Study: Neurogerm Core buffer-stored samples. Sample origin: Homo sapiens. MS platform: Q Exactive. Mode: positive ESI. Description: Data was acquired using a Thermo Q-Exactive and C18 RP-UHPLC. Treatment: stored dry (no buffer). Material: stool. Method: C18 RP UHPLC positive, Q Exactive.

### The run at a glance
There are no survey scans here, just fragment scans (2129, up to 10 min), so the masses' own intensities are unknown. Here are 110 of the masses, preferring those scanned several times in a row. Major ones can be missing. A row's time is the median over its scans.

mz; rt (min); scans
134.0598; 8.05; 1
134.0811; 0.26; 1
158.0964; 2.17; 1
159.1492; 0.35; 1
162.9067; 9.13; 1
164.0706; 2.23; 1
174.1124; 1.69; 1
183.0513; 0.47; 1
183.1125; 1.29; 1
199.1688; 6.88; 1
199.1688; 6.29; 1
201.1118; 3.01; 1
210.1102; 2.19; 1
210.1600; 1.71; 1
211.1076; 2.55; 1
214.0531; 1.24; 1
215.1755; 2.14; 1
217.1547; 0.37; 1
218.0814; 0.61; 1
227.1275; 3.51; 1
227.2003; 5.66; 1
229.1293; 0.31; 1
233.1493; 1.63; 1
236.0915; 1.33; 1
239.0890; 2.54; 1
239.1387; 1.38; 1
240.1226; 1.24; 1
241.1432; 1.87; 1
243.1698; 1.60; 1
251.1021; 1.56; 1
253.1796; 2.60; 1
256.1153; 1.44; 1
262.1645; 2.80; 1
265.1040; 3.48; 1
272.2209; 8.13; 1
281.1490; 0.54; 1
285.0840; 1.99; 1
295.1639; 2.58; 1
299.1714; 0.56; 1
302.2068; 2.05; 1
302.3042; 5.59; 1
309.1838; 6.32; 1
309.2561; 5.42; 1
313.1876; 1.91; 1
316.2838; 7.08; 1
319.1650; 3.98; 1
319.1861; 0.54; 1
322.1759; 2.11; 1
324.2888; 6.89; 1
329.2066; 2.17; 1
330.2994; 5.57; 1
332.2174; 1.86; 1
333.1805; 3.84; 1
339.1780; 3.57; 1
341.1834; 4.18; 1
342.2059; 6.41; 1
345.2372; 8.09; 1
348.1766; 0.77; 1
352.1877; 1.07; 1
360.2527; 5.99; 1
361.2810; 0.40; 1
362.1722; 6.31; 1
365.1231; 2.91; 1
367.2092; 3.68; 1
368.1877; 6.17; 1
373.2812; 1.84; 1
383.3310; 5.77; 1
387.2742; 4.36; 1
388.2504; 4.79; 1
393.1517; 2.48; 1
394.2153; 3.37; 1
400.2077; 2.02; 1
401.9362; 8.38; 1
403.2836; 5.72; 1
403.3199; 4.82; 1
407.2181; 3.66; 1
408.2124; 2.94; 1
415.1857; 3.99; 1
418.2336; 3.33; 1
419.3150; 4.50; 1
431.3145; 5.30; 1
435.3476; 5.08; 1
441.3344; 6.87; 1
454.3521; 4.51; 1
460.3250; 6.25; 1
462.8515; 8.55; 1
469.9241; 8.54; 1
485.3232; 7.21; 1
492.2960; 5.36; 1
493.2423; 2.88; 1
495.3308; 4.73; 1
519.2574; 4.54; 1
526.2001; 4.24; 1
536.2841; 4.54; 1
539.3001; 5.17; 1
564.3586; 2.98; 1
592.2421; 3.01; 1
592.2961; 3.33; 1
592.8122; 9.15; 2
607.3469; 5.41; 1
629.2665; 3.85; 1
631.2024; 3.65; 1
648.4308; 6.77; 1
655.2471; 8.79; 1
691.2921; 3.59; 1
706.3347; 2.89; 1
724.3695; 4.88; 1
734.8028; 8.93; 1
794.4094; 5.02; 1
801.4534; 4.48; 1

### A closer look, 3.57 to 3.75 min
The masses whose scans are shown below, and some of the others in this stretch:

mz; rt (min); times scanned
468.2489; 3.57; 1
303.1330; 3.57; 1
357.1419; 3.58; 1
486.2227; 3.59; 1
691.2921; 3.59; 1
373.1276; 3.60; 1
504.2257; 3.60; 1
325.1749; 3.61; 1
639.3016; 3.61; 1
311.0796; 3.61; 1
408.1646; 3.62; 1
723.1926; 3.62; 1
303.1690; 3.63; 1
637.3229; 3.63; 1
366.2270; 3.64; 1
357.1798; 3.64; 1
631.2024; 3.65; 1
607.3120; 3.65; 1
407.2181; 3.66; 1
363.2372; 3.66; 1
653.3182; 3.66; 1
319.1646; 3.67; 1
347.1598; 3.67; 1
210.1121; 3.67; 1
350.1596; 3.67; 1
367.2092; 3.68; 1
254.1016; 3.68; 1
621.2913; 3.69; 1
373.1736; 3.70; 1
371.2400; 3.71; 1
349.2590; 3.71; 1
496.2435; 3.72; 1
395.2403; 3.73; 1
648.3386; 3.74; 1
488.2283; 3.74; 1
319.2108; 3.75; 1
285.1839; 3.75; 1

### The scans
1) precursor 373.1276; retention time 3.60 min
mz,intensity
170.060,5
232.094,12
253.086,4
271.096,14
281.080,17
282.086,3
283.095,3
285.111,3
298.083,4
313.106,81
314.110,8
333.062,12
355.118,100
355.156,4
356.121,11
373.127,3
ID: Likely formula C20H20O7 ([M+H]+, ion C20H21O7+). Confidence 0.87.
Assigned peaks:
  373.127 C20H21O7+ precursor
  355.118 C20H19O6+ loss of H2O
  313.106 C18H17O5+ loss of C2H4O2
  281.080 C17H13O4+ loss of C3H8O3
  271.096 C16H15O4+
  253.086 C16H13O3+

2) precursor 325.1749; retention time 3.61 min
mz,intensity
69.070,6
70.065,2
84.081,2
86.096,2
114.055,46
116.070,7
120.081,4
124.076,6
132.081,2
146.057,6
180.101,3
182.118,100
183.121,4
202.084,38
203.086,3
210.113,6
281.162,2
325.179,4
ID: Ranked ion formulas (unconfirmed): C16H25N2O5+, score 0.77. The first would be C16H24N2O5 as [M+H]+. If C16H25N2O5+: assigned product ions: 210.113 C11H16NO3+, 182.118 C10H16NO2+, 124.076 C7H10NO+, 120.081 C8H10N+, 116.070 C5H10NO2+, 114.055 C5H8NO2+, 69.070 C5H9+.

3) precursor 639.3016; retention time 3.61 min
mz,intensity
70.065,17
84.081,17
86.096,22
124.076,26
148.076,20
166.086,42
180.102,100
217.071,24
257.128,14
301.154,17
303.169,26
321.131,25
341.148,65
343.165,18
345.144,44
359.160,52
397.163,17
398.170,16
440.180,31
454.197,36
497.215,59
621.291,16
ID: Ion formula C33H43N4O9+; adduct and structure open. This ion alone may not settle the call. Confidence 0.91.
Assigned peaks:
  621.291 C33H41N4O8+ loss of H2O
  454.197 C24H28N3O6+
  440.180 C23H26N3O6+
  398.170 C21H24N3O5+
  397.163 C23H25O6+
  359.160 C19H23N2O5+
  345.144 C18H21N2O5+
  343.165 C19H23N2O4+
  321.131 C12H21N2O8+
  303.169 C17H23N2O3+
  301.154 C17H21N2O3+
  257.128 C15H17N2O2+
  180.102 C10H14NO2+
  166.086 C9H12NO2+
  148.076 C9H10NO+
  124.076 C7H10NO+
  86.096 C5H12N+
  84.081 C5H10N+
  70.065 C4H8N+

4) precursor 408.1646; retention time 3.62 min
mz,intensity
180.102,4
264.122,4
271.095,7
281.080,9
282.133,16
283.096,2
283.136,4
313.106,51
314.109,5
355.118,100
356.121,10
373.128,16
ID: Tentatively COc1cc(CCC(=O)O)cc(-c2cc(CCC(=O)O)cc(OC)c2O)c1O (C20H22O8, [M+NH4]+). Confidence 0.63. Likely class: Phenylpropanoic acids.
Assigned peaks:
  373.128 C20H21O7+ loss of H2O + NH3
  355.118 C20H19O6+ loss of 2 H2O + NH3
  313.106 C18H17O5+
  282.133 C14H20NO5+
  281.080 C17H13O4+
  271.095 C16H15O4+
  264.122 C14H18NO4+
Structure candidates for C20H22O8 [M+NH4]+, most likely first:
  COc1cc(CCC(=O)O)cc(-c2cc(CCC(=O)O)cc(OC)c2O)c1O: 63%
  other: 37%

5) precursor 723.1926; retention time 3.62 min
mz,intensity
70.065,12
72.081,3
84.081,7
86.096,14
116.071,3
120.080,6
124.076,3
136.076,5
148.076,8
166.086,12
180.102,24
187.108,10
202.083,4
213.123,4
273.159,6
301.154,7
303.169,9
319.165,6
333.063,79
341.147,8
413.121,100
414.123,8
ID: Small ions: 136.076 C8H10NO+, 120.080 C8H10N+, 86.096 C5H12N+, 84.081 C5H10N+, 70.065 C4H8N+.

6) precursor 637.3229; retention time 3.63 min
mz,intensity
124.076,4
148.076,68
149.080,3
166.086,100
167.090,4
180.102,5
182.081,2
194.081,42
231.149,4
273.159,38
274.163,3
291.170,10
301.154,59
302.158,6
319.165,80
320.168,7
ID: Ion formula probably C34H45N4O8+. Confidence 0.51.
Assigned peaks:
  319.165 C17H23N2O4+
  301.154 C17H21N2O3+
  291.170 C16H23N2O3+
  273.159 C16H21N2O2+
  194.081 C10H12NO3+
  180.102 C10H14NO2+
  166.086 C9H12NO2+
  148.076 C9H10NO+
  124.076 C7H10NO+

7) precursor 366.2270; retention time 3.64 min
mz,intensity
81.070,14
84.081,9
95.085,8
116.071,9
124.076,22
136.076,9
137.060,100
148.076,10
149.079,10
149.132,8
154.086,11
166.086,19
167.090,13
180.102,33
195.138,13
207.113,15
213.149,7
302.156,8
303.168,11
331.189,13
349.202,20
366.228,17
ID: Ion formula C20H32NO5+; adduct and structure open. Confidence 0.97.
Assigned peaks:
  366.228 C20H32NO5+ precursor
  349.202 C20H29O5+ loss of NH3
  331.189 C20H27O4+ loss of H2O + NH3
  213.149 C12H21O3+
  195.138 C12H19O2+
  180.102 C10H14NO2+
  166.086 C9H12NO2+
  154.086 C8H12NO2+
  149.132 C11H17+
  137.060 C8H9O2+
  95.085 C7H11+
  81.070 C6H9+

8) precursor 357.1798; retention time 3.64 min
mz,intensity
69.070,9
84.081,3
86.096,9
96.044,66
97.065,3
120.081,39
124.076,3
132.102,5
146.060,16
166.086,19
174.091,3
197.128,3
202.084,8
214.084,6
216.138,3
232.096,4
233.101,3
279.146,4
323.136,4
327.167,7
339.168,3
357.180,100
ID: Likely formula C20H24N2O4 ([M+H]+, ion C20H25N2O4+). Confidence 0.83. Likely class: Carboxylic acids and derivatives.
Assigned peaks:
  357.180 C20H25N2O4+ precursor
  232.096 C13H14NO3+
  216.138 C14H18NO+
  197.128 C10H17N2O2+
  174.091 C11H12NO+
  166.086 C9H12NO2+
  146.060 C9H8NO+
  132.102 C6H14NO2+
  124.076 C7H10NO+
  120.081 C8H10N+
  97.065 C6H9O+
  96.044 C5H6NO+
  86.096 C5H12N+
  84.081 C5H10N+
  69.070 C5H9+

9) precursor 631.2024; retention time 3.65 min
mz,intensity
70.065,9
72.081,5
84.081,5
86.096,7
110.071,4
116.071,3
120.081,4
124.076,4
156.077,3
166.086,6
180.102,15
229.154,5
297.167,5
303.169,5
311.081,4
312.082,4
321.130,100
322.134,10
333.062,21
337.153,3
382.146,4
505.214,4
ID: Small ions: 86.096 C5H12N+, 84.081 C5H10N+, 72.081 C4H10N+, 70.065 C4H8N+.

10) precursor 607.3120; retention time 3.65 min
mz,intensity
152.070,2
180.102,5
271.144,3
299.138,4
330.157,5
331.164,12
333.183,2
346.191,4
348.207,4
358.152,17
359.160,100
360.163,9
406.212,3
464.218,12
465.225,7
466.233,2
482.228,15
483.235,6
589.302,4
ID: Likely formula C33H42N4O7 ([M+H]+, ion C33H43N4O7+). Confidence 0.93. Likely class: Tetrapyrroles and derivatives.
Assigned peaks:
  589.302 C33H41N4O6+ loss of H2O
  482.228 C26H32N3O6+
  464.218 C26H30N3O5+
  359.160 C19H23N2O5+
  358.152 C19H22N2O5+•
  348.207 C22H26N3O+
  331.164 C18H23N2O4+
  299.138 C17H19N2O3+
  180.102 C10H14NO2+

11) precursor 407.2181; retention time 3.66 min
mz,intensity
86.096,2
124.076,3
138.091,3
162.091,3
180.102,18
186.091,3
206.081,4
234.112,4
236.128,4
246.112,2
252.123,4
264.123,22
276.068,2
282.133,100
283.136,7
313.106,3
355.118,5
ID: Ranked ion formulas (unconfirmed): C21H31N2O6+, score 0.18.

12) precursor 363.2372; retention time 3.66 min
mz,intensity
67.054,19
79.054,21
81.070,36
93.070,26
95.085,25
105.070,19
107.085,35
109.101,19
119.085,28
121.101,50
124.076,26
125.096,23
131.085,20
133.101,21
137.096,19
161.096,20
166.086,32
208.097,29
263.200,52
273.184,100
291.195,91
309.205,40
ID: Neutral losses: 3 H2O to 309.205. Small ions: 137.096 C9H13O+, 133.101 C10H13+, 131.085 C10H11+, 125.096 C8H13O+, 124.076 C7H10NO+, 121.101 C9H13+, 119.085 C9H11+, 109.101 C8H13+, 107.085 C8H11+, 105.070 C8H9+, 95.085 C7H11+, 93.070 C7H9+, 81.070 C6H9+, 79.054 C6H7+, 67.054 C5H7+.

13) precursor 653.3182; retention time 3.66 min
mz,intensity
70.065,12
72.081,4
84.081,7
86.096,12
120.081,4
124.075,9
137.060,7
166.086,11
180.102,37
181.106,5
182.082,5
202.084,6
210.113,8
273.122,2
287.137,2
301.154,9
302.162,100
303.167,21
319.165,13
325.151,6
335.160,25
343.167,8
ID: Ion formula probably C35H41N8O5+. Confidence 0.53.
Assigned peaks:
  302.162 C15H20N5O2+
  301.154 C17H21N2O3+
  210.113 C11H16NO3+
  202.084 C8H8N7+
  182.082 C9H12NO3+
  180.102 C10H14NO2+
  166.086 C9H12NO2+
  137.060 C8H9O2+
  124.075 C7H10NO+
  120.081 C8H10N+
  86.096 C5H12N+
  84.081 C5H10N+
  72.081 C4H10N+
  70.065 C4H8N+

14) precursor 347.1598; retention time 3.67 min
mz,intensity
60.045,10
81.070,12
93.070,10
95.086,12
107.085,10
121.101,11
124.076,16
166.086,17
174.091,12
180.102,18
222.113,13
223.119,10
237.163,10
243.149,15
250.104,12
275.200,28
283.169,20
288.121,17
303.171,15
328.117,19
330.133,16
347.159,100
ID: Neutral losses: NH3 to 330.133, CO2 to 303.171. Small ions: 121.101 C9H13+, 107.085 C8H11+, 95.086 C7H11+, 93.070 C7H9+, 81.070 C6H9+, 60.045 C2H6NO+.

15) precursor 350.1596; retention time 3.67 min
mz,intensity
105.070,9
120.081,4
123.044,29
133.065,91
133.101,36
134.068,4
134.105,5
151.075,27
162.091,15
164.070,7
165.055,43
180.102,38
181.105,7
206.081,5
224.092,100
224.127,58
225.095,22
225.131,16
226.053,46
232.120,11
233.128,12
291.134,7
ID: Ion formula C18H24NO6+; adduct and structure open. Confidence 0.98.
Assigned peaks:
  224.127 C12H18NO3+
  224.092 C11H14NO4+
  206.081 C11H12NO3+
  180.102 C10H14NO2+
  165.055 C9H9O3+
  164.070 C9H10NO2+
  162.091 C10H12NO+
  151.075 C9H11O2+
  133.101 C10H13+
  133.065 C9H9O+
  123.044 C7H7O2+
  105.070 C8H9+

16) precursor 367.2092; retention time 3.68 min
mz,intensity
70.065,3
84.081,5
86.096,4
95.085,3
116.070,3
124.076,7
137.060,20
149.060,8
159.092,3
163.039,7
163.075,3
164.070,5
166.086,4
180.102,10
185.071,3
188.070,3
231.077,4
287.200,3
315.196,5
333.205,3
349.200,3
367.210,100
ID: Neutral losses: H2O to 349.200. Small ions: 159.092 C10H11N2+, 116.070 C5H10NO2+, 95.085 C7H11+, 86.096 C5H12N+, 84.081 C5H10N+, 70.065 C4H8N+. Possible markers: 86.096 (leucine or isoleucine immonium), 84.081 (lysine or pipecolate immonium).

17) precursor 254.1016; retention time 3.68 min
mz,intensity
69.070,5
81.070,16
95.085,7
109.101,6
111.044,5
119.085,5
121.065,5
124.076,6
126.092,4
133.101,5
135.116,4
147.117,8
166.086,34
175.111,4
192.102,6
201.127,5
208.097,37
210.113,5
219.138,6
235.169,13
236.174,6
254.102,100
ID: Formula C12H15NO5 ([M+H]+), rings plus double bonds: 6. No structure assigned.
Assigned peaks:
  254.102 C12H16NO5+ precursor
  210.113 C11H16NO3+ loss of CO2
  208.097 C11H14NO3+ loss of CH2O2
  192.102 C11H14NO2+ loss of CH2O3
  166.086 C9H12NO2+ loss of C3H4O3
  147.117 C11H15+
  135.116 C10H15+
  133.101 C10H13+
  126.092 C7H12NO+
  124.076 C7H10NO+
  121.065 C8H9O+
  119.085 C9H11+
  111.044 C6H7O2+
  109.101 C8H13+
  95.085 C7H11+
  81.070 C6H9+
  69.070 C5H9+

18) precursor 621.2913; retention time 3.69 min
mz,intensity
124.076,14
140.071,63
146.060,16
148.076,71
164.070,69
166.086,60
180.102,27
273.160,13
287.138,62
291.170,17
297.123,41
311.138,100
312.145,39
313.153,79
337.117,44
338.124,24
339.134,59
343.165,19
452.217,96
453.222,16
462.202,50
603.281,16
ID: Likely formula C33H40N4O8 ([M+H]+, ion C33H41N4O8+). Confidence 0.96. Likely class: Tetrapyrroles and derivatives.
Assigned peaks:
  603.281 C33H39N4O7+ loss of H2O
  462.202 C26H28N3O5+
  452.217 C25H30N3O5+
  343.165 C19H23N2O4+
  339.134 C19H19N2O4+
  338.124 C16H20NO7+
  337.117 C19H17N2O4+
  313.153 C18H21N2O3+
  312.145 C15H22NO6+
  311.138 C18H19N2O3+
  297.123 C17H17N2O3+
  291.170 C16H23N2O3+
  287.138 C16H19N2O3+
  273.160 C16H21N2O2+
  180.102 C10H14NO2+
  166.086 C9H12NO2+
  164.070 C9H10NO2+
  148.076 C9H10NO+
  146.060 C9H8NO+
  140.071 C7H10NO2+
  124.076 C7H10NO+

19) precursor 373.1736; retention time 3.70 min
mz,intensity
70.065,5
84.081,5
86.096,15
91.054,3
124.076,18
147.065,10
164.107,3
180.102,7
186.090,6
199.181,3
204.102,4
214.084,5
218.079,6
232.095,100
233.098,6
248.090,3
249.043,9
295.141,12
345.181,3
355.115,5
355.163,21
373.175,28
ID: Ranked ion formulas (unconfirmed): C18H26N2NaO5+, score 0.14. Neutral losses: H2O to 355.163. Small ions: 124.076 C7H10NO+, 86.096 C5H12N+, 84.081 C5H10N+, 70.065 C4H8N+. Possible markers: 86.096 (leucine or isoleucine immonium).

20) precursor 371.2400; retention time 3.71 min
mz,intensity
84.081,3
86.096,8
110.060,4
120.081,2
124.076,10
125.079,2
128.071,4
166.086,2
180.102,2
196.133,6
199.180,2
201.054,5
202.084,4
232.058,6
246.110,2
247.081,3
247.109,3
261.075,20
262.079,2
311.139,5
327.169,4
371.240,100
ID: Small ions: 128.071 C6H10NO2+, 124.076 C7H10NO+, 120.081 C8H10N+, 110.060 C6H8NO+, 86.096 C5H12N+, 84.081 C5H10N+. Possible markers: 86.096 (leucine or isoleucine immonium), 84.081 (lysine or pipecolate immonium).

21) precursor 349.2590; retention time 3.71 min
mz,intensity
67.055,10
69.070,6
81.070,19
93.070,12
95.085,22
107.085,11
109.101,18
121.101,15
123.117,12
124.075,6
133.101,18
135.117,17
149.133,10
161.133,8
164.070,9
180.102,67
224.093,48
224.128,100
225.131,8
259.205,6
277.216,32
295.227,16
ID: Likely formula C18H36O6 ([M+H]+, ion C18H37O6+).

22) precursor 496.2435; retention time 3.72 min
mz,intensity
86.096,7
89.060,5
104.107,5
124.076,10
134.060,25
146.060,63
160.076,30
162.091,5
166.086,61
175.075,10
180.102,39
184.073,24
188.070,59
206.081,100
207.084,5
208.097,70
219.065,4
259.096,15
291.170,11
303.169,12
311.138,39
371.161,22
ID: Ion formula probably C27H34N3O6+. Confidence 0.55.
Assigned peaks:
  371.161 C20H23N2O5+
  311.138 C18H19N2O3+
  303.169 C17H23N2O3+
  291.170 C16H23N2O3+
  259.096 C15H15O4+
  219.065 C12H11O4+
  208.097 C11H14NO3+
  206.081 C11H12NO3+
  188.070 C11H10NO2+
  180.102 C10H14NO2+
  175.075 C11H11O2+
  166.086 C9H12NO2+
  162.091 C10H12NO+
  160.076 C10H10NO+
  146.060 C9H8NO+
  134.060 C8H8NO+
  124.076 C7H10NO+
  104.107 C5H14NO+
  86.096 C5H12N+

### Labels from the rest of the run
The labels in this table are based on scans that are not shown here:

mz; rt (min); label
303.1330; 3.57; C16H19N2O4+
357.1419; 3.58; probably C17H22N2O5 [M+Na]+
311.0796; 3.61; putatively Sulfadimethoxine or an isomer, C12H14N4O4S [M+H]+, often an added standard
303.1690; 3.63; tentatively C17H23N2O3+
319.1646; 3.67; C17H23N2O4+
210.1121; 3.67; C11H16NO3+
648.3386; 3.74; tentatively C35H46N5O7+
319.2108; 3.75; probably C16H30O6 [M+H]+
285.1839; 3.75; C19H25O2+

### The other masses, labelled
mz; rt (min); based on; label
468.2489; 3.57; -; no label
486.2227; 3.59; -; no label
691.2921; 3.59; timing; probably [2M+Na]+ of the molecule that gives 357.1419 (C17H22N2O5)
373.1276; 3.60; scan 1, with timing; probably [M+H-H2O]+ of the molecule that gives 408.1646 (C20H22O8)
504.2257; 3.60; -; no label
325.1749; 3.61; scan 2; no label
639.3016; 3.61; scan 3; probably C33H43N4O9+
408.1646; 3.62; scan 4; tentatively COc1cc(CCC(=O)O)cc(-c2cc(CCC(=O)O)cc(OC)c2O)c1O, C20H22O8 [M+NH4]+
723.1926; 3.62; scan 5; no label
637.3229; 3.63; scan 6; tentatively C34H45N4O8+
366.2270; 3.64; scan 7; C20H32NO5+
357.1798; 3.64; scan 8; probably C20H24N2O4 [M+H]+
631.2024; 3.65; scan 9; no label
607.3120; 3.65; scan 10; probably C33H42N4O7 [M+H]+
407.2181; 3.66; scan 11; no label
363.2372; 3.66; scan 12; no label
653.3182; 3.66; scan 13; tentatively C35H41N8O5+
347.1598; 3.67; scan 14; no label
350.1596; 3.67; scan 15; C18H24NO6+
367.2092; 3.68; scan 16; no label
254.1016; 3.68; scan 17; probably C12H15NO5 [M+H]+
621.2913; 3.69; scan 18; probably C33H40N4O8 [M+H]+
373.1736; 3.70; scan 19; no label
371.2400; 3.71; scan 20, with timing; probably [M+Na]+ of the molecule that gives 349.2590 (C18H36O6)
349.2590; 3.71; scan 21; probably C18H36O6 [M+H]+
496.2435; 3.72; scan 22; tentatively C27H34N3O6+
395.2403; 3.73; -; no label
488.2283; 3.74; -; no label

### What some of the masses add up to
- At 3.58 min, 2 masses probably come from one molecule, C17H22N2O5: 357.1419 [M+Na]+ and 691.2921 [2M+Na]+.
- At 3.62 min, 2 masses probably come from one molecule, tentatively COc1cc(CCC(=O)O)cc(-c2cc(CCC(=O)O)cc(OC)c2O)c1O (C20H22O8): 408.1646 [M+NH4]+ and 373.1276 [M+H-H2O]+.
- At 3.71 min, 2 masses probably come from one molecule, C18H36O6: 349.2590 [M+H]+ and 371.2400 [M+Na]+.